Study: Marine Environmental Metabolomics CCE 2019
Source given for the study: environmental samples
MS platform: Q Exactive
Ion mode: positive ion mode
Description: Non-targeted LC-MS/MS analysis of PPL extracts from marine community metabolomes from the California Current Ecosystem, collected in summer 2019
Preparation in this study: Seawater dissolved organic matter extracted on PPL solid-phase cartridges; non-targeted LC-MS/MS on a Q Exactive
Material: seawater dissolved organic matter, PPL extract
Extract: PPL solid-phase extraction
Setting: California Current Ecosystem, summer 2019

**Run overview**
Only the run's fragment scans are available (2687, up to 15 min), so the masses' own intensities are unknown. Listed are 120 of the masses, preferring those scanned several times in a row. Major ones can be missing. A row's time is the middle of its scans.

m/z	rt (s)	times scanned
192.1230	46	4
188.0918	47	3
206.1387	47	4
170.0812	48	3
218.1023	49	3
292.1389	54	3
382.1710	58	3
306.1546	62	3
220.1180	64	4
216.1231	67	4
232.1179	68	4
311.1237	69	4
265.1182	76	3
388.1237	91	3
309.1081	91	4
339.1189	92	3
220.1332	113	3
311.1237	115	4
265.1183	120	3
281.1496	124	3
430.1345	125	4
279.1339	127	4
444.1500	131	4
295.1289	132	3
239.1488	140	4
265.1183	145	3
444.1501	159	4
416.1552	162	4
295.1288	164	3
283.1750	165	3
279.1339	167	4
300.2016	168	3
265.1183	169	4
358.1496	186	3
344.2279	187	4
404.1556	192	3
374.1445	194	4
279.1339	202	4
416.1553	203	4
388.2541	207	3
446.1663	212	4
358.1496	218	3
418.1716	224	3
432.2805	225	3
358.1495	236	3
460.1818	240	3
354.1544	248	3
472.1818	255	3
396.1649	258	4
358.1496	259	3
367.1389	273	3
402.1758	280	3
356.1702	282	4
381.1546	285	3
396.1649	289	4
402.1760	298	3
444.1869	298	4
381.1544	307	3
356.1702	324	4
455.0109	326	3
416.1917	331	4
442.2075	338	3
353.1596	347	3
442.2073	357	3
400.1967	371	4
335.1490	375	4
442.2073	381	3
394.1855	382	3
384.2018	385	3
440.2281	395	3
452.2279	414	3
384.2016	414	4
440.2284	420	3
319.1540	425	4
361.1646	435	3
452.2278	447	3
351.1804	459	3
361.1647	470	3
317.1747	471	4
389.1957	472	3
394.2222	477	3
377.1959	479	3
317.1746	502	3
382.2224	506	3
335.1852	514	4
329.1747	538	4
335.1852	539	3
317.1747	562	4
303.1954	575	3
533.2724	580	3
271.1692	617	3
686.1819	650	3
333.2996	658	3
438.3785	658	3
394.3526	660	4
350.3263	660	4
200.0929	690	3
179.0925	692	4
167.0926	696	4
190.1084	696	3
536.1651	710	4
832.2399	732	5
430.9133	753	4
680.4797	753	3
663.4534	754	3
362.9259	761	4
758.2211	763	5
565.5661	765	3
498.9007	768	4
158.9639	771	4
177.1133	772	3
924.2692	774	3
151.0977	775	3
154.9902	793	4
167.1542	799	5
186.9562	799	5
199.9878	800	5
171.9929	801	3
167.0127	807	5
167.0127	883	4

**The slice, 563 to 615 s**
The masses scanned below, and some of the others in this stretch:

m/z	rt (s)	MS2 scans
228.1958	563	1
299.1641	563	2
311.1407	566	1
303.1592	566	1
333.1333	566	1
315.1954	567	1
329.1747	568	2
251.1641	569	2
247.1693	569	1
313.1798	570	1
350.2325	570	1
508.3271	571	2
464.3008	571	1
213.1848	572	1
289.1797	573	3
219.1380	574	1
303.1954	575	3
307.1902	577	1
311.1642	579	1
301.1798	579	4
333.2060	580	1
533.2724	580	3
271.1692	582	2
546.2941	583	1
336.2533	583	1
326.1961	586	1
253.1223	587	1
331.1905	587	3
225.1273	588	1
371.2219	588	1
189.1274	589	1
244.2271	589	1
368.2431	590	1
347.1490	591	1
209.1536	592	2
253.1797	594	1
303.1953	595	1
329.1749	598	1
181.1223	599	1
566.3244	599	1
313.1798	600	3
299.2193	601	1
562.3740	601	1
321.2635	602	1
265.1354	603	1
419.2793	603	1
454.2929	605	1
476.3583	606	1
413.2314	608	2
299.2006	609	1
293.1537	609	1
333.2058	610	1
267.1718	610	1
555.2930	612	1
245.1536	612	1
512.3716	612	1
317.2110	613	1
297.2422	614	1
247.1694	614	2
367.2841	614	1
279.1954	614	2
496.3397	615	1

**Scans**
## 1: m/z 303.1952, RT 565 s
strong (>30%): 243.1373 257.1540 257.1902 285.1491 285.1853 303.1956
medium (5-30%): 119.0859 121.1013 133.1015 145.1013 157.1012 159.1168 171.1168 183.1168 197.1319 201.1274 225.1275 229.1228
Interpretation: The ion is C19H27O3+.
Annotated peaks: m/z 119.0859 C9H11+; m/z 121.1013 C9H13+; m/z 133.1015 C10H13+; m/z 157.1012 C12H13+; m/z 159.1168 C12H15+; m/z 171.1168 C13H15+; m/z 183.1168 C14H15+; m/z 201.1274 C14H17O+; m/z 225.1275 C16H17O+; m/z 229.1228 C15H17O2+ (C4H10O lost); m/z 257.1540 C17H21O2+ (C2H6O lost); m/z 257.1902 C18H25O+ (CH2O2 lost); m/z 285.1853 C19H25O2+ (H2O lost); m/z 303.1956 C19H27O3+ precursor

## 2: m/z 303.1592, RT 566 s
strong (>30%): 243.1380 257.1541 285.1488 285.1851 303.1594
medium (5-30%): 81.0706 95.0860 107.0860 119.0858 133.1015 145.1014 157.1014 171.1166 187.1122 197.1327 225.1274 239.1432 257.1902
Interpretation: The ion is C18H23O4+.
Annotated peaks: m/z 81.0706 C6H9+; m/z 95.0860 C7H11+; m/z 107.0860 C8H11+; m/z 119.0858 C9H11+; m/z 133.1015 C10H13+; m/z 157.1014 C12H13+; m/z 171.1166 C13H15+; m/z 187.1122 C13H15O+; m/z 197.1327 C15H17+; m/z 225.1274 C16H17O+ (C2H6O3 lost); m/z 239.1432 C17H19O+ (CH2O2 + H2O lost); m/z 243.1380 C16H19O2+ (C2H4O2 lost); m/z 257.1541 C17H21O2+ (CH2O2 lost); m/z 285.1488 C18H21O3+ (H2O lost); m/z 303.1594 C18H23O4+ precursor

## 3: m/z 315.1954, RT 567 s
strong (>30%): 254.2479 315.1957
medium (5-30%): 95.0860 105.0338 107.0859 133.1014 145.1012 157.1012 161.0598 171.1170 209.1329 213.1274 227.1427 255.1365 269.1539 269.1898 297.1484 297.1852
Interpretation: The ion is C20H27O3+.
Annotated peaks: m/z 95.0860 C7H11+; m/z 105.0338 C7H5O+; m/z 107.0859 C8H11+; m/z 133.1014 C10H13+; m/z 157.1012 C12H13+; m/z 161.0598 C10H9O2+; m/z 171.1170 C13H15+; m/z 209.1329 C16H17+; m/z 213.1274 C15H17O+; m/z 269.1539 C18H21O2+ (C2H6O lost); m/z 297.1852 C20H25O2+ (H2O lost); m/z 315.1957 C20H27O3+ precursor

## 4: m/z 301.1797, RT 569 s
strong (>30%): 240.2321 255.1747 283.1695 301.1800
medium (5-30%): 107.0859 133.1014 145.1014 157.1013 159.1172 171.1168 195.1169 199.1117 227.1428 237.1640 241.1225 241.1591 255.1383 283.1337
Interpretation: The ion is C19H25O3+.
Annotated peaks: m/z 107.0859 C8H11+; m/z 133.1014 C10H13+; m/z 157.1013 C12H13+; m/z 159.1172 C12H15+; m/z 171.1168 C13H15+; m/z 195.1169 C15H15+; m/z 199.1117 C14H15O+; m/z 237.1640 C18H21+ (CH2O2 + H2O lost); m/z 241.1225 C16H17O2+ (C3H8O lost); m/z 241.1591 C17H21O+ (C2H4O2 lost); m/z 255.1383 C17H19O2+ (C2H6O lost); m/z 255.1747 C18H23O+ (CH2O2 lost); m/z 283.1695 C19H23O2+ (H2O lost); m/z 301.1800 C19H25O3+ precursor

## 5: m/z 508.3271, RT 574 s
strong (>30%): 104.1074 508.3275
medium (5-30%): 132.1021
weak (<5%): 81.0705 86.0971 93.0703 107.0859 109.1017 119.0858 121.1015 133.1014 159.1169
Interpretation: [M+H]+ of C28H45NO7; a weak lead is CCC=CCC=CCC=CCC=CCC=CCC(=O)OCC(O)COC(OCC[N+](C)(C)C)C(=O)[O-] or something close to it.
Annotated peaks: m/z 104.1074 C5H14NO+; m/z 132.1021 C6H14NO2+; m/z 508.3275 C28H46NO7+ precursor

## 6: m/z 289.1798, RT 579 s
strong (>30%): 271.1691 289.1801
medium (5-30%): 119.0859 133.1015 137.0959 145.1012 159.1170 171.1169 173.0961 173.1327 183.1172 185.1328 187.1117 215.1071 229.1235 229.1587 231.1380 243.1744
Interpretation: The ion is C18H25O3+.
Annotated peaks: m/z 119.0859 C9H11+; m/z 133.1015 C10H13+; m/z 137.0959 C9H13O+; m/z 159.1170 C12H15+; m/z 171.1169 C13H15+; m/z 173.0961 C12H13O+; m/z 173.1327 C13H17+; m/z 183.1172 C14H15+; m/z 185.1328 C14H17+; m/z 187.1117 C13H15O+; m/z 215.1071 C14H15O2+ (C4H10O lost); m/z 229.1235 C15H17O2+ (C3H8O lost); m/z 229.1587 C16H21O+ (C2H4O2 lost); m/z 231.1380 C15H19O2+ (C3H6O lost); m/z 243.1744 C17H23O+ (CH2O2 lost); m/z 289.1801 C18H25O3+ precursor
Possible structures for C18H24O3 [M+H]+ (probability): 0.12 CC(=O)C=CC=C(C)C=CC1=C(C)C(=O)C(O)CC1(C)C; 0.88 other

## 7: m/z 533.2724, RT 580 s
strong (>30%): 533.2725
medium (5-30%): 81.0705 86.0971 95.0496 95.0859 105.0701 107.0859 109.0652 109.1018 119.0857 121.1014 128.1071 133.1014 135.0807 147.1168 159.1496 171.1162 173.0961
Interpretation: Fragments with one fitting formula: 159.1496 C8H19N2O+, 135.0807 C9H11O+, 133.1014 C10H13+, 128.1071 C7H14NO+, 121.1014 C9H13+, 119.0857 C9H11+, 109.1018 C8H13+, 109.0652 C7H9O+, 107.0859 C8H11+, 105.0701 C8H9+, 95.0859 C7H11+, 95.0496 C6H7O+, 86.0971 C5H12N+, 81.0705 C6H9+. Commonly read as 86.0971 (leucine or isoleucine immonium), though other structures fit. No confident formula. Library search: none.

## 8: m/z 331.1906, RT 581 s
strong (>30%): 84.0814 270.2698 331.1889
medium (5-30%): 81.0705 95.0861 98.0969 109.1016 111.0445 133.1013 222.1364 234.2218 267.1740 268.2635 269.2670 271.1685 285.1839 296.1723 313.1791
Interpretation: Fragments with one fitting formula: 133.1013 C10H13+, 111.0445 C6H7O2+, 109.1016 C8H13+, 98.0969 C6H12N+, 95.0861 C7H11+, 84.0814 C5H10N+, 81.0705 C6H9+. Commonly read as 84.0814 (lysine or pipecolate immonium), though other structures fit. No confident formula. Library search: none.

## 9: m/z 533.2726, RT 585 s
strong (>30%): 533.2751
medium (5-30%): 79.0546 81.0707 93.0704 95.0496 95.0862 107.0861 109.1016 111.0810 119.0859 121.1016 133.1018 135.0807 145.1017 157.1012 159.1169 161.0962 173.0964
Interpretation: Likely formula C27H42O9 ([M+Na]+, ion C27H42NaO9+). This ion alone may not settle the call.
Annotated peaks: m/z 79.0546 C6H7+; m/z 81.0707 C6H9+; m/z 93.0704 C7H9+; m/z 95.0496 C6H7O+; m/z 95.0862 C7H11+; m/z 107.0861 C8H11+; m/z 109.1016 C8H13+; m/z 111.0810 C7H11O+; m/z 119.0859 C9H11+; m/z 121.1016 C9H13+; m/z 133.1018 C10H13+; m/z 135.0807 C9H11O+; m/z 157.1012 C12H13+; m/z 159.1169 C12H15+; m/z 161.0962 C11H13O+; m/z 173.0964 C12H13O+; m/z 533.2751 C27H42NaO9+ precursor

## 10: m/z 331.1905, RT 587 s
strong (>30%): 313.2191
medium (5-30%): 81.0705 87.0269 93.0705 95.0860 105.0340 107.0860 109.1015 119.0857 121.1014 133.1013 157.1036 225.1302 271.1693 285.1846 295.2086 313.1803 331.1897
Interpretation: The ion is C20H27O4+. Much of the strong signal is not assigned to this ion.

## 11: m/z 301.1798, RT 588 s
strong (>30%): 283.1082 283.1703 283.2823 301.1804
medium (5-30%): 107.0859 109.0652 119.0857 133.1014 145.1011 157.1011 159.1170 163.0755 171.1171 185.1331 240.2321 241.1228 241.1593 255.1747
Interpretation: The ion is C19H25O3+.
Annotated peaks: m/z 107.0859 C8H11+; m/z 109.0652 C7H9O+; m/z 119.0857 C9H11+; m/z 133.1014 C10H13+; m/z 157.1011 C12H13+; m/z 159.1170 C12H15+; m/z 163.0755 C10H11O2+; m/z 171.1171 C13H15+; m/z 185.1331 C14H17+; m/z 241.1228 C16H17O2+ (C3H8O lost); m/z 241.1593 C17H21O+ (C2H4O2 lost); m/z 255.1747 C18H23O+ (CH2O2 lost); m/z 283.1703 C19H23O2+ (H2O lost); m/z 301.1804 C19H25O3+ precursor

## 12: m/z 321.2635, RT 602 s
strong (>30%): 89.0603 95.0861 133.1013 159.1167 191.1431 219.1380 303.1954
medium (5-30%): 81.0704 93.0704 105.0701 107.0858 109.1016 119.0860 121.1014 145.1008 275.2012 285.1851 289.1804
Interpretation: Likely formula C17H36O5 ([M+H]+, ion C17H37O5+). Likely class: Organooxygen compounds. This scan alone may not settle the call.
Annotated peaks: m/z 81.0704 C6H9+; m/z 93.0704 C7H9+; m/z 95.0861 C7H11+; m/z 105.0701 C8H9+; m/z 107.0858 C8H11+; m/z 109.1016 C8H13+; m/z 119.0860 C9H11+; m/z 121.1014 C9H13+; m/z 133.1013 C10H13+; m/z 159.1167 C12H15+
Possible structures for C17H36O5 [M+H]+ (probability): 0.24 2-[2-[2-(2-nonoxyethoxy)ethoxy]ethoxy]ethanol, CCCCCCCCCOCCOCCOCCOCCO; 0.76 other

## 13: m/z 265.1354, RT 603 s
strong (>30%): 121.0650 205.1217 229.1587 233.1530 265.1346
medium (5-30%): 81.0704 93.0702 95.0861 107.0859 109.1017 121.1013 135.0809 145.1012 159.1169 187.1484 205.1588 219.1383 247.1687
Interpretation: Losses from the precursor: HCl to 229.1587. Fragments with one fitting formula: 159.1169 C12H15+, 135.0809 C9H11O+, 121.1013 C9H13+, 121.0650 C8H9O+, 109.1017 C8H13+, 107.0859 C8H11+, 95.0861 C7H11+, 93.0702 C7H9+, 81.0704 C6H9+. No confident formula. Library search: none.

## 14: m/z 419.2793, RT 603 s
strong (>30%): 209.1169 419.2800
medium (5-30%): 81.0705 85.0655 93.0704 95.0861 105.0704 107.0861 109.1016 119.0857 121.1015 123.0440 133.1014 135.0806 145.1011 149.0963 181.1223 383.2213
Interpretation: The ion is C25H39O5+.
Annotated peaks: m/z 81.0705 C6H9+; m/z 85.0655 C5H9O+; m/z 93.0704 C7H9+; m/z 95.0861 C7H11+; m/z 105.0704 C8H9+; m/z 107.0861 C8H11+; m/z 109.1016 C8H13+; m/z 119.0857 C9H11+; m/z 121.1015 C9H13+; m/z 123.0440 C7H7O2+; m/z 133.1014 C10H13+; m/z 135.0806 C9H11O+; m/z 149.0963 C10H13O+; m/z 181.1223 C11H17O2+; m/z 419.2800 C25H39O5+ precursor

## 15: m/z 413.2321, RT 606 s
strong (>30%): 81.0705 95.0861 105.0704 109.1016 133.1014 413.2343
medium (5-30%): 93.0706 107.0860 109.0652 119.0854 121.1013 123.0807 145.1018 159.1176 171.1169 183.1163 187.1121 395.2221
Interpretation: The ion is C25H33O5+. This scan alone may not settle the call.
Annotated peaks: m/z 81.0705 C6H9+; m/z 93.0706 C7H9+; m/z 95.0861 C7H11+; m/z 105.0704 C8H9+; m/z 107.0860 C8H11+; m/z 109.0652 C7H9O+; m/z 109.1016 C8H13+; m/z 119.0854 C9H11+; m/z 121.1013 C9H13+; m/z 123.0807 C8H11O+; m/z 133.1014 C10H13+; m/z 159.1176 C12H15+; m/z 171.1169 C13H15+; m/z 187.1121 C13H15O+; m/z 395.2221 C25H31O4+ (H2O lost); m/z 413.2343 C25H33O5+ precursor

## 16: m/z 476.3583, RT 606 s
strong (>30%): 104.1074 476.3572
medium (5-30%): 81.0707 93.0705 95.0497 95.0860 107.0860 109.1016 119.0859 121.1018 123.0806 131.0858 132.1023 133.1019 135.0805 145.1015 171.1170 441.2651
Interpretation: Tentative composition C25H50NO7+. Likely class: Prenol lipids.
Annotated peaks: m/z 81.0707 C6H9+; m/z 93.0705 C7H9+; m/z 95.0497 C6H7O+; m/z 95.0860 C7H11+; m/z 104.1074 C5H14NO+; m/z 107.0860 C8H11+; m/z 109.1016 C8H13+; m/z 119.0859 C9H11+; m/z 121.1018 C9H13+; m/z 123.0806 C8H11O+; m/z 131.0858 C10H11+; m/z 132.1023 C6H14NO2+; m/z 133.1019 C10H13+; m/z 135.0805 C9H11O+; m/z 171.1170 C13H15+; m/z 476.3572 C25H50NO7+ precursor

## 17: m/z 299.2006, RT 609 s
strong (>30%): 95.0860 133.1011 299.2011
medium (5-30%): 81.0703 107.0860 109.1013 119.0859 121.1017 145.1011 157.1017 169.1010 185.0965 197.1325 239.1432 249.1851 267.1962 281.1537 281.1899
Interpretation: The ion is C20H27O2+.
Annotated peaks: m/z 81.0703 C6H9+; m/z 95.0860 C7H11+; m/z 107.0860 C8H11+; m/z 109.1013 C8H13+; m/z 119.0859 C9H11+; m/z 121.1017 C9H13+; m/z 133.1011 C10H13+; m/z 157.1017 C12H13+; m/z 169.1010 C13H13+; m/z 185.0965 C13H13O+; m/z 197.1325 C15H17+; m/z 239.1432 C17H19O+ (C3H8O lost); m/z 249.1851 C16H25O2+ (C4H2 lost); m/z 299.2011 C20H27O2+ precursor

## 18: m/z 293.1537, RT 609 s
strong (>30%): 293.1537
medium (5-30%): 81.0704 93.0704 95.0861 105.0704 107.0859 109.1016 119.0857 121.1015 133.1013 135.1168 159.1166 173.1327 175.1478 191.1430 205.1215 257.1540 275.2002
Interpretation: Tentative composition C20H21O2+.
Annotated peaks: m/z 81.0704 C6H9+; m/z 93.0704 C7H9+; m/z 95.0861 C7H11+; m/z 105.0704 C8H9+; m/z 107.0859 C8H11+; m/z 109.1016 C8H13+; m/z 119.0857 C9H11+; m/z 121.1015 C9H13+; m/z 133.1013 C10H13+; m/z 135.1168 C10H15+; m/z 159.1166 C12H15+; m/z 173.1327 C13H17+; m/z 293.1537 C20H21O2+ precursor

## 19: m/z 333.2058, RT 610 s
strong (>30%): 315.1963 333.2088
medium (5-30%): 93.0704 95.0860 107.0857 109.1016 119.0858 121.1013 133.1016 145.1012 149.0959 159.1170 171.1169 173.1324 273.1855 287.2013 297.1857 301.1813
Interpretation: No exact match. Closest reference: 3,8,12,16-tetramethyl-7,18-dioxatricyclo[13.3.0.06,8]octadeca-2,11,15-trien-17-one, CC1=CCCC2(C)OC2CCC(C)=CC2OC(=O)C(C)=C2CC1 ([M+H]+ 317.2111), shifted by +15.9949 (+O). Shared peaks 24, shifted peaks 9. Ion C20H29O4+, neutral C20H28O4. The link is tentative.
Annotated peaks: m/z 93.0704 C7H9+; m/z 95.0860 C7H11+; m/z 107.0857 C8H11+; m/z 109.1016 C8H13+; m/z 119.0858 C9H11+; m/z 121.1013 C9H13+; m/z 133.1016 C10H13+; m/z 149.0959 C10H13O+; m/z 159.1170 C12H15+; m/z 171.1169 C13H15+; m/z 173.1324 C13H17+; m/z 273.1855 C18H25O2+ (C2H4O2 lost); m/z 287.2013 C19H27O2+ (CH2O2 lost); m/z 297.1857 C20H25O2+ (2 H2O lost); m/z 315.1963 C20H27O3+ (H2O lost); m/z 333.2088 C20H29O4+ precursor

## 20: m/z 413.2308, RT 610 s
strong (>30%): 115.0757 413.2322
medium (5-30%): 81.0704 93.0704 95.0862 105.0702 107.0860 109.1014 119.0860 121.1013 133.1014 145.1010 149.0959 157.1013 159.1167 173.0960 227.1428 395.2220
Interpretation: Tentative composition C25H33O5+. This ion alone may not settle the call.
Annotated peaks: m/z 81.0704 C6H9+; m/z 93.0704 C7H9+; m/z 95.0862 C7H11+; m/z 105.0702 C8H9+; m/z 107.0860 C8H11+; m/z 109.1014 C8H13+; m/z 115.0757 C6H11O2+; m/z 119.0860 C9H11+; m/z 121.1013 C9H13+; m/z 133.1014 C10H13+; m/z 149.0959 C10H13O+; m/z 157.1013 C12H13+; m/z 159.1167 C12H15+; m/z 173.0960 C12H13O+; m/z 395.2220 C25H31O4+ (H2O lost); m/z 413.2322 C25H33O5+ precursor

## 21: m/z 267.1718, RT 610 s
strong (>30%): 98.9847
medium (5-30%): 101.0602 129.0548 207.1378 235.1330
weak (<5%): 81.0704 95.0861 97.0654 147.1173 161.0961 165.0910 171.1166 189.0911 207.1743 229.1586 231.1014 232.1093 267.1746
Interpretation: Likely formula C12H27O4P ([M+H]+, ion C12H28O4P+). Likely class: Organic phosphoric acids and derivatives.
Annotated peaks: m/z 98.9847 H4O4P+; m/z 267.1746 C12H28O4P+ precursor

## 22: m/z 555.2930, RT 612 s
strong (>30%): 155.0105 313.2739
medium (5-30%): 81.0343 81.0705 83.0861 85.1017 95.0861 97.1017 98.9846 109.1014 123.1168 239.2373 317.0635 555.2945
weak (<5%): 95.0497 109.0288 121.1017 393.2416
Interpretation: Likely the lipid LPI 16:0 (C25H49O12P, [M+H-H2O]+).
Annotated peaks: m/z 81.0343 C5H5O+; m/z 81.0705 C6H9+; m/z 83.0861 C6H11+; m/z 85.1017 C6H13+; m/z 95.0497 C6H7O+; m/z 95.0861 C7H11+; m/z 97.1017 C7H13+; m/z 98.9846 H4O4P+; m/z 109.0288 C6H5O2+; m/z 109.1014 C8H13+; m/z 121.1017 C9H13+; m/z 123.1168 C9H15+; m/z 155.0105 C3H8O5P+; m/z 239.2373 C16H31O+; m/z 313.2739 C19H37O3+; m/z 317.0635 C9H18O10P+; m/z 393.2416 C19H38O6P+; m/z 555.2945 C25H48O11P+ precursor

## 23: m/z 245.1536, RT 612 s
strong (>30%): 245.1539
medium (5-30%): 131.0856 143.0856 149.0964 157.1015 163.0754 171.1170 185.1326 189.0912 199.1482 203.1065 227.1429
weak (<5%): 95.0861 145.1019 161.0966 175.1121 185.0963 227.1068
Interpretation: The ion is C16H21O2+.
Annotated peaks: m/z 95.0861 C7H11+; m/z 131.0856 C10H11+; m/z 143.0856 C11H11+; m/z 149.0964 C10H13O+ (C6H8O lost); m/z 157.1015 C12H13+ (C4H8O2 lost); m/z 161.0966 C11H13O+ (C5H8O lost); m/z 163.0754 C10H11O2+ (C6H10 lost); m/z 171.1170 C13H15+ (C3H6O2 lost); m/z 175.1121 C12H15O+ (C4H6O lost); m/z 185.0963 C13H13O+ (C3H8O lost); m/z 185.1326 C14H17+ (C2H4O2 lost); m/z 189.0912 C12H13O2+ (C4H8 lost); m/z 199.1482 C15H19+ (CH2O2 lost); m/z 203.1065 C13H15O2+ (C3H6 lost); m/z 227.1429 C16H19O+ (H2O lost); m/z 245.1539 C16H21O2+ precursor

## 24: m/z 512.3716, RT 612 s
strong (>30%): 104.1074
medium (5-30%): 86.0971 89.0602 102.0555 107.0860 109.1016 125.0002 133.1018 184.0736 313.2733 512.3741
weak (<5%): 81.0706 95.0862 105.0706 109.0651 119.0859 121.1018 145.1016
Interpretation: Likely formula C25H54NO7P ([M+H]+, ion C25H55NO7P+). Likely class: Glycerophospholipids.
Annotated peaks: m/z 81.0706 C6H9+; m/z 86.0971 C5H12N+; m/z 102.0555 C4H8NO2+; m/z 104.1074 C5H14NO+; m/z 105.0706 C8H9+; m/z 107.0860 C8H11+; m/z 109.0651 C7H9O+; m/z 109.1016 C8H13+; m/z 121.1018 C9H13+; m/z 125.0002 C2H6O4P+; m/z 133.1018 C10H13+; m/z 184.0736 C5H15NO4P+; m/z 512.3741 C25H55NO7P+ precursor

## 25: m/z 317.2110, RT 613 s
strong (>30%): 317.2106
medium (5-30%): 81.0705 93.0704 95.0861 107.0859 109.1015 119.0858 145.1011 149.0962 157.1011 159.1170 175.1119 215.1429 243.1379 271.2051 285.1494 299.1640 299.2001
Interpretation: The ion is C20H29O3+.
Annotated peaks: m/z 81.0705 C6H9+; m/z 93.0704 C7H9+; m/z 95.0861 C7H11+; m/z 107.0859 C8H11+; m/z 109.1015 C8H13+; m/z 119.0858 C9H11+; m/z 149.0962 C10H13O+; m/z 157.1011 C12H13+; m/z 159.1170 C12H15+; m/z 175.1119 C12H15O+; m/z 215.1429 C15H19O+; m/z 243.1379 C16H19O2+ (C4H10O lost); m/z 317.2106 C20H29O3+ precursor

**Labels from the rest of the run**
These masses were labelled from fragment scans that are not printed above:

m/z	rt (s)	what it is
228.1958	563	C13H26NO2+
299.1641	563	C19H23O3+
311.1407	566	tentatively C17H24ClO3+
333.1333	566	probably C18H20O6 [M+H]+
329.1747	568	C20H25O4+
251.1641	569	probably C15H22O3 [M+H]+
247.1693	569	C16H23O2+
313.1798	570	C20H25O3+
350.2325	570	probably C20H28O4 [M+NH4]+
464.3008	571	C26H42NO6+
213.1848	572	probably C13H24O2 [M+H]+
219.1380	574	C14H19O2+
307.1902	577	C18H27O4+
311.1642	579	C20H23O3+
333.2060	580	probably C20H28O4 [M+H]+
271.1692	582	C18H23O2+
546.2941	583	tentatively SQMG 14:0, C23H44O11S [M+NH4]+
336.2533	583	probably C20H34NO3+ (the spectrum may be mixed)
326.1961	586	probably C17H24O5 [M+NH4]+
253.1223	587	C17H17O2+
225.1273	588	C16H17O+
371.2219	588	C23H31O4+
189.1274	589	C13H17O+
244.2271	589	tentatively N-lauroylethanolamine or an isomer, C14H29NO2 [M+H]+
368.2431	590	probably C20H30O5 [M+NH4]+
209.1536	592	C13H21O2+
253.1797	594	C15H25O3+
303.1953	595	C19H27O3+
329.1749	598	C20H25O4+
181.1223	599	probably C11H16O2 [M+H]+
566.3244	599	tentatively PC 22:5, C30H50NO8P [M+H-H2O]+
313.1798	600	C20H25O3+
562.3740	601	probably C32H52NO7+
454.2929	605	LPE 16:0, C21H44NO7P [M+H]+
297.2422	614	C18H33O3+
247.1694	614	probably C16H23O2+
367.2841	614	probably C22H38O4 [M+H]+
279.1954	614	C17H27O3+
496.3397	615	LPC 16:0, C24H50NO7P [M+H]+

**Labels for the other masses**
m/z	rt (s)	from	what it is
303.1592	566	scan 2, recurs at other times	C18H23O4+ (perhaps background, or a peak's tail)
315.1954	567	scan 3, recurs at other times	C20H27O3+ (perhaps background, or a peak's tail)
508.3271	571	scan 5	tentatively CCC=CCC=CCC=CCC=CCC=CCC(=O)OCC(O)COC(OCC[N+](C)(C)C)C(=O)[O-] or an isomer, C28H45NO7 [M+H]+
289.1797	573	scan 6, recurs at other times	C18H25O3+ (perhaps background, or a peak's tail)
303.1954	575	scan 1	C19H27O3+
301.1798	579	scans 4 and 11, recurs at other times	C19H25O3+ (perhaps background, or a peak's tail)
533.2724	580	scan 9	probably C27H42O9 [M+Na]+
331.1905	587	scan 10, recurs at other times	probably C20H27O4+ (the spectrum may be mixed) (perhaps background, or a peak's tail)
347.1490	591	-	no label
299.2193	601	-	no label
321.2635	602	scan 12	probably C17H36O5 [M+H]+
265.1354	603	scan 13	no label
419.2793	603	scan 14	C25H39O5+
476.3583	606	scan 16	tentatively C25H50NO7+
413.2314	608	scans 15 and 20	probably C25H33O5+
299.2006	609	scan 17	C20H27O2+
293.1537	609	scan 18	tentatively C20H21O2+
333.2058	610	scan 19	probably C20H28O4 [M+H]+
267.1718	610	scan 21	probably C12H27O4P [M+H]+
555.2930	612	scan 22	likely LPI 16:0, C25H49O12P [M+H-H2O]+
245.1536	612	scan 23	C16H21O2+
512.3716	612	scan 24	probably C25H54NO7P [M+H]+
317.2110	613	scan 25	C20H29O3+